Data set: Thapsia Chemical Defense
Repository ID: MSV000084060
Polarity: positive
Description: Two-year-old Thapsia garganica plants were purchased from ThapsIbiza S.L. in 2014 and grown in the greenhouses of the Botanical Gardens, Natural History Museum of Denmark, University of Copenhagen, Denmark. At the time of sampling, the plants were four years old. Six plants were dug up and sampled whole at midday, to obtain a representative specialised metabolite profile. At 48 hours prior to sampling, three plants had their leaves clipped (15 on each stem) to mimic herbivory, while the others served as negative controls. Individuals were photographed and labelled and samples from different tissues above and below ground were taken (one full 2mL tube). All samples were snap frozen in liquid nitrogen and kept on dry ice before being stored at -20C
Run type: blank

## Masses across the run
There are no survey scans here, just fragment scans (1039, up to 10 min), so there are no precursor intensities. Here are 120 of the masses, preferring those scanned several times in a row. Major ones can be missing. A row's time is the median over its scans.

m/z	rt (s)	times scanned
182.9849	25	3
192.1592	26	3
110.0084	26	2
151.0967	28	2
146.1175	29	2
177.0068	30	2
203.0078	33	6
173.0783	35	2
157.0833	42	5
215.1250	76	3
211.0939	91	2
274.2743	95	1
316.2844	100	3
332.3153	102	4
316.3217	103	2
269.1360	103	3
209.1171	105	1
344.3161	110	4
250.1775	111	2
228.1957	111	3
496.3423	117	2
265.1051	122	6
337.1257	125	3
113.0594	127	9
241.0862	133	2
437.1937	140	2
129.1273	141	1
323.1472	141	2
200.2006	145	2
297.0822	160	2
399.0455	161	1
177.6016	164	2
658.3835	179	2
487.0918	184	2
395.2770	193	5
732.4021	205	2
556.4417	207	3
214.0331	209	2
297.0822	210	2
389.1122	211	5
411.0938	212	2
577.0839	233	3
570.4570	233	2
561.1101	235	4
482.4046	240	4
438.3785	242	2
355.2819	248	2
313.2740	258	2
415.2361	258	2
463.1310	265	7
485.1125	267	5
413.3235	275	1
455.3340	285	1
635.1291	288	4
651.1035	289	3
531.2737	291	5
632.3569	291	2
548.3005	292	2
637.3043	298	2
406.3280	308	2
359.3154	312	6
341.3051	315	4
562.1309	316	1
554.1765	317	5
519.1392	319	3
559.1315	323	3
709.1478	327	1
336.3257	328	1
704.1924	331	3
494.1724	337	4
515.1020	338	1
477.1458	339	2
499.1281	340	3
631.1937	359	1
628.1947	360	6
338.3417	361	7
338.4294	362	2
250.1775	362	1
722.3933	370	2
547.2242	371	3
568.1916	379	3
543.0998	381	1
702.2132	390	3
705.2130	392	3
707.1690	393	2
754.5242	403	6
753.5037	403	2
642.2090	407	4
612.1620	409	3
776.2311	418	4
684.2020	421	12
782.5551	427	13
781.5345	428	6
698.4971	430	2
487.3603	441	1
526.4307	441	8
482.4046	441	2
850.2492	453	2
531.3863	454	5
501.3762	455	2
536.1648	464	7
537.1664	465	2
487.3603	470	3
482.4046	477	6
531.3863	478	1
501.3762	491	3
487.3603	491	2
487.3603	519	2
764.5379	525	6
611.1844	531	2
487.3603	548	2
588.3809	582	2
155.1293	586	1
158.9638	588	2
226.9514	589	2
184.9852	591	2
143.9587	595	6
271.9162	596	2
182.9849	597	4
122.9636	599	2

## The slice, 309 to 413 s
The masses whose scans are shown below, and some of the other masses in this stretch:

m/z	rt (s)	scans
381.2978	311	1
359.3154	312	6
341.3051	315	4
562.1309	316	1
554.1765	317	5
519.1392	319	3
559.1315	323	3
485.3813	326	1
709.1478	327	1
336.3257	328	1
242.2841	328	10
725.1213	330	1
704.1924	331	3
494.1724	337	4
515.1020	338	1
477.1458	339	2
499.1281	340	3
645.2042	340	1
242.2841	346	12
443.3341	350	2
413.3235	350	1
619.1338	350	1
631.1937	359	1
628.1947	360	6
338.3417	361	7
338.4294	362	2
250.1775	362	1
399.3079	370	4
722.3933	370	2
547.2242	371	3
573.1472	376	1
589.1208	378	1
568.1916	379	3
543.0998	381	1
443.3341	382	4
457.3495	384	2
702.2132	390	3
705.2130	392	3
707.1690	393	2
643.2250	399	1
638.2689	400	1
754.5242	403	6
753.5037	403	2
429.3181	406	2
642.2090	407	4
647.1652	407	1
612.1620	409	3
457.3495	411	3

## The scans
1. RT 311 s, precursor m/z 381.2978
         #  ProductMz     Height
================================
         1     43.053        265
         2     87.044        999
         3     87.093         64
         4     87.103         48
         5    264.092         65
Probably MG 18:0, C21H42O4, as [M+Na]+. This ion alone may not settle the call. (p = 0.76).
Peaks: 43.053 = C3H7+; 87.044 = C4H7O2+

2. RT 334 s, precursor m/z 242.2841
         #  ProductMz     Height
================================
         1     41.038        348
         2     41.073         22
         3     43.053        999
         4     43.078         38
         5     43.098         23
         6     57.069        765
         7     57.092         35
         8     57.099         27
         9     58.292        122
Ion formula C16H36N+; adduct and structure open. (p = 1.00). Class: Organonitrogen compounds.
Peaks: 41.038 = C3H5+; 43.053 = C3H7+ (C13H29N lost); 57.069 = C4H9+ (C12H27N lost)

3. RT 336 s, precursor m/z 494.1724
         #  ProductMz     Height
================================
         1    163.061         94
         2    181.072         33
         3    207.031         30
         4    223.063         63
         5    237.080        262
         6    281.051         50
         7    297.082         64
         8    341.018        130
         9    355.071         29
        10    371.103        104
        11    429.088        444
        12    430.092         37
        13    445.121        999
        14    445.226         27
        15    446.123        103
Likely siloxane background ion. A better scan would help confirm this. (p = 0.93)

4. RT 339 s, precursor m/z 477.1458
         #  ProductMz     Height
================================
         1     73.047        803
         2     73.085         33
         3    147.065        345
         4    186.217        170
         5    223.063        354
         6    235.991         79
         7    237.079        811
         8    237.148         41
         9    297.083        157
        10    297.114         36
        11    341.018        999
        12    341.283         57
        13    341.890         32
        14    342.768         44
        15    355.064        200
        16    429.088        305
Likely siloxane background ion. (p = 0.95)

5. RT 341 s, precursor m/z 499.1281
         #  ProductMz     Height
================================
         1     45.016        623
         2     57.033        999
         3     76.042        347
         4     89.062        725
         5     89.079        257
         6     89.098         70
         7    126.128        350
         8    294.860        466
Low-mass fragments fit 126.128 C8H16N+, 57.033 C3H5O+. Formula: undetermined. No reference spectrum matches.

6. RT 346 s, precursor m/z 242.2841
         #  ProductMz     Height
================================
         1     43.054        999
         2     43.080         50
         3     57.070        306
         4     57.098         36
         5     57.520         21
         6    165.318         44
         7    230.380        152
Ion formula C16H36N+; adduct and structure open. (p = 1.00). Class: Organonitrogen compounds.
Peaks: 43.054 = C3H7+ (C13H29N lost); 57.070 = C4H9+ (C12H27N lost)

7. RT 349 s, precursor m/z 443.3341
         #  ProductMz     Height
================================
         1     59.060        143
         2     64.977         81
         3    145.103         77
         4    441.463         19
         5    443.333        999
Best ion formula, uncertain: C23H48NaO6+. A better scan would help confirm this.

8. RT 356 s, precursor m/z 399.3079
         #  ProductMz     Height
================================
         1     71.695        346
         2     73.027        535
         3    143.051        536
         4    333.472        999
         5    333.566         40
Best ion formula, uncertain: C21H44NaO5+. A better scan would help confirm this. Some main peaks are unassigned, so the spectrum may be mixed.

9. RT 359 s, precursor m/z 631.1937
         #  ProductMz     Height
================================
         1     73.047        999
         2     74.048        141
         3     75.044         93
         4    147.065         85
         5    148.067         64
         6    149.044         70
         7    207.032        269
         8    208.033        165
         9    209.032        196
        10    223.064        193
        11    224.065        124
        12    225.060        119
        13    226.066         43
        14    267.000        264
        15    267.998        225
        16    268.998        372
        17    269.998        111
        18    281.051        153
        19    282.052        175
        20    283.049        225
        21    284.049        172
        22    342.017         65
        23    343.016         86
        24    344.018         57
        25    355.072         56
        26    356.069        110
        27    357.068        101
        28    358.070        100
Likely siloxane background ion. (p = 0.95)

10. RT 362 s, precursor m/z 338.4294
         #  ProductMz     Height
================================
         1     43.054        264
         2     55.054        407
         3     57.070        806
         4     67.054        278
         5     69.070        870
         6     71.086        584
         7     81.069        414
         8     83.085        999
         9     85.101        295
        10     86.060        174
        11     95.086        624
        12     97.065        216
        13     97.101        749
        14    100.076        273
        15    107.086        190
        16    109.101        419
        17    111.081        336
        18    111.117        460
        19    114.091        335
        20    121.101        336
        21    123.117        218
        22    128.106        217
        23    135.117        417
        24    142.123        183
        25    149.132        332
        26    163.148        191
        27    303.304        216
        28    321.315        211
Low-mass fragments fit 135.117 C10H15+, 123.117 C9H15+, 121.101 C9H13+, 111.117 C8H15+, 111.081 C7H11O+, 109.101 C8H13+, 107.086 C8H11+, 97.101 C7H13+, 95.086 C7H11+, 86.060 C4H8NO+, 85.101 C6H13+, 83.085 C6H11+, 81.069 C6H9+, 71.086 C5H11+, 69.070 C5H9+, 67.054 C5H7+, 57.070 C4H9+, 55.054 C4H7+, 43.054 C3H7+. Formula: undetermined. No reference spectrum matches.

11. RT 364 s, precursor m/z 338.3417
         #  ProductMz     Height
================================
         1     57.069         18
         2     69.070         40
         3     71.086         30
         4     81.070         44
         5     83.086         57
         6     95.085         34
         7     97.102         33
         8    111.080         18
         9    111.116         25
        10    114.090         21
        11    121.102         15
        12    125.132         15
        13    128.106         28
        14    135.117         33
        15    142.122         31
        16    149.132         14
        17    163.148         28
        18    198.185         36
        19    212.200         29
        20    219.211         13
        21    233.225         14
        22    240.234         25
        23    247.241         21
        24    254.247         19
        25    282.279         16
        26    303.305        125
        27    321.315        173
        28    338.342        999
A weak lead: FA 22:1 amide, C22H43NO, [M+H]+. (p = 0.50).
Peaks: 57.069 = C4H9+; 69.070 = C5H9+; 71.086 = C5H11+; 81.070 = C6H9+; 83.086 = C6H11+; 95.085 = C7H11+; 97.102 = C7H13+; 111.080 = C7H11O+; 111.116 = C8H15+; 114.090 = C6H12NO+; 125.132 = C9H17+; 128.106 = C7H14NO+; 135.117 = C10H15+; 142.122 = C8H16NO+ (C14H28 lost); 149.132 = C11H17+; 163.148 = C12H19+; 198.185 = C12H24NO+ (C10H20 lost); 212.200 = C13H26NO+ (C9H18 lost); 254.247 = C16H32NO+ (C6H12 lost); 282.279 = C18H36NO+ (C4H8 lost); 303.305 = C22H39+ (H2O + NH3 lost); 321.315 = C22H41O+ (NH3 lost); 338.342 = C22H44NO+ precursor

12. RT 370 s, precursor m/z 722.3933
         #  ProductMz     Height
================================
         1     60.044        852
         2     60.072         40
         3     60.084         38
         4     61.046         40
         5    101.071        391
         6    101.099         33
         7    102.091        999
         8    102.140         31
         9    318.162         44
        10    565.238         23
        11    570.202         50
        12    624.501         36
Low-mass fragments fit 101.071 C4H9N2O+, 60.044 C2H6NO+. Formula: undetermined. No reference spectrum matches.

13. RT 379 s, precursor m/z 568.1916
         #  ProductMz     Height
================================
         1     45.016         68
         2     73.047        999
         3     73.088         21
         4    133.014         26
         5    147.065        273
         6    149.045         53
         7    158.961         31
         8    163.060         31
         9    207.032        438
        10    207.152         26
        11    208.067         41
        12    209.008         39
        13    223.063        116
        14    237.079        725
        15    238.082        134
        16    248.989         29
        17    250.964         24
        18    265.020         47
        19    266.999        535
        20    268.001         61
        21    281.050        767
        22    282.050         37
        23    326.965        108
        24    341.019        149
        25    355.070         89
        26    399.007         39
Likely siloxane background ion. (p = 0.95)

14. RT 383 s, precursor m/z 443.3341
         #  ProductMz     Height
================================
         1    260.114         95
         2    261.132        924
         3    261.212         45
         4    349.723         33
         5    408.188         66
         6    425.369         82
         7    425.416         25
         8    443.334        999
Best ion formula, uncertain: C23H48NaO6+. A better scan would help confirm this.

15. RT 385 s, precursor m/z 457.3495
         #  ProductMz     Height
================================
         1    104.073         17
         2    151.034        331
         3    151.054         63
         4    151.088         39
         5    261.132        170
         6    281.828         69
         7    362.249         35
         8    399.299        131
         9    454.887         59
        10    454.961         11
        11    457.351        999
Best ion formula, uncertain: C24H50NaO6+. A better scan would help confirm this.

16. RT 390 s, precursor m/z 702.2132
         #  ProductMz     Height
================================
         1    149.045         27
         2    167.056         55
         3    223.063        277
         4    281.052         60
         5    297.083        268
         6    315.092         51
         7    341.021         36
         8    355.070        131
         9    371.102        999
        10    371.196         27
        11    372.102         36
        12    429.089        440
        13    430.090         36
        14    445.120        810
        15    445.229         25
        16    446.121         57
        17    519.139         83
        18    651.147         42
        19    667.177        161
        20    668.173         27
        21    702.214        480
Likely siloxane background ion. A better scan would help confirm this. (p = 0.93)

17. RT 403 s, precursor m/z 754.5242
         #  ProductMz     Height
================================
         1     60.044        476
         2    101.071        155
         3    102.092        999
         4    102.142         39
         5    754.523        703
Low-mass fragments fit 102.092 C5H12NO+, 101.071 C4H9N2O+, 60.044 C2H6NO+. Formula: undetermined. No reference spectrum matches.

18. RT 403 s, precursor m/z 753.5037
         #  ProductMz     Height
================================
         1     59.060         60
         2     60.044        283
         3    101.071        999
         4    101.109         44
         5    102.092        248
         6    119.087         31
Low-mass fragments fit 102.092 C5H12NO+, 101.071 C4H9N2O+, 60.044 C2H6NO+, 59.060 C2H7N2+. Formula: undetermined. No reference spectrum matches.

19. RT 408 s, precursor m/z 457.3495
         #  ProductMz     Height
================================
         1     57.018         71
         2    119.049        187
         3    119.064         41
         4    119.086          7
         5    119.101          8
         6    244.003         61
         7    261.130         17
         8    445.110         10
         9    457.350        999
Best ion formula, uncertain: C24H50NaO6+. A better scan would help confirm this. (p = 0.79).
Peaks: 119.049 = C8H7O+; 261.130 = C10H22NaO6+ (C14H28 lost); 457.350 = C24H50NaO6+ precursor
Possible structures for C24H50O6 [M+Na]+ (probability): 0.16 CCCCCCCCCCCCCCOCCOCCOCCOCCOCCO; 0.84 none of these

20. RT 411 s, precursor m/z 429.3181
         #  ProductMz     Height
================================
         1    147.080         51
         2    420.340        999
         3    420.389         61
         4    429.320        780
Best ion formula, uncertain: C22H46NaO6+. A better scan would help confirm this. Some main peaks are unassigned, so the spectrum may be mixed.

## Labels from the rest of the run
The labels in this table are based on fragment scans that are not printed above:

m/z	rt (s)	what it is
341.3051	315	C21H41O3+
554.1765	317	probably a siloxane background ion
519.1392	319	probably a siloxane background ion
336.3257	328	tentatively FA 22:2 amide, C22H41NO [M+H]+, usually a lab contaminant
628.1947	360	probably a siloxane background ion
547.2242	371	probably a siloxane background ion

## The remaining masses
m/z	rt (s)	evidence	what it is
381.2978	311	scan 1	likely MG 18:0, C21H42O4 [M+Na]+
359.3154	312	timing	probably [M+H]+ of the molecule that gives 381.2978 (likely MG 18:0)
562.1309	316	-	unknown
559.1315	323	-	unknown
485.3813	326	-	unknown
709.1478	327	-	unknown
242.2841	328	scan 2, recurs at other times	C16H36N+ (perhaps background, or a peak's tail)
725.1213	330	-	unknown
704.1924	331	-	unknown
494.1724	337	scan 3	probably a siloxane background ion
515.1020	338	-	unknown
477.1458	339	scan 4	probably a siloxane background ion
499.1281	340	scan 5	unknown
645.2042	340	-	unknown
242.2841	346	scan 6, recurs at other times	C16H36N+ (perhaps background, or a peak's tail)
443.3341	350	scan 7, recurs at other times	tentatively C23H48NaO6+ (perhaps background, or a peak's tail)
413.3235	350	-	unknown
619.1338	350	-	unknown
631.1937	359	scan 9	probably a siloxane background ion
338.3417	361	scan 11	tentatively FA 22:1 amide, C22H43NO [M+H]+, usually a lab contaminant
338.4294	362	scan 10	unknown
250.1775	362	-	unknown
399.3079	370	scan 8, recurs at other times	tentatively C21H44NaO5+ (the spectrum may be mixed) (perhaps background, or a peak's tail)
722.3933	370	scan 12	unknown
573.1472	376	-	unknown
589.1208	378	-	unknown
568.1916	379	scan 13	probably a siloxane background ion
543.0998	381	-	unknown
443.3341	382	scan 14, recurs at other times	tentatively C23H48NaO6+ (perhaps background, or a peak's tail)
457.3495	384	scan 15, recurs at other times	tentatively C24H50NaO6+ (perhaps background, or a peak's tail)
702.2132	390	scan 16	probably a siloxane background ion
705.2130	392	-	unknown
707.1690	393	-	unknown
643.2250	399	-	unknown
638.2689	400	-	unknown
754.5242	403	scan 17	unknown
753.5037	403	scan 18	unknown
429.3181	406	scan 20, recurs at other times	tentatively C22H46NaO6+ (the spectrum may be mixed) (perhaps background, or a peak's tail)
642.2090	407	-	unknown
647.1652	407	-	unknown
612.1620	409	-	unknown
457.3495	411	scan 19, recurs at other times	tentatively C24H50NaO6+ (perhaps background, or a peak's tail)

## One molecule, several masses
- At 311 s, 2 masses probably come from one molecule, likely MG 18:0 (C21H42O4): 381.2978 [M+Na]+ and 359.3154 [M+H]+.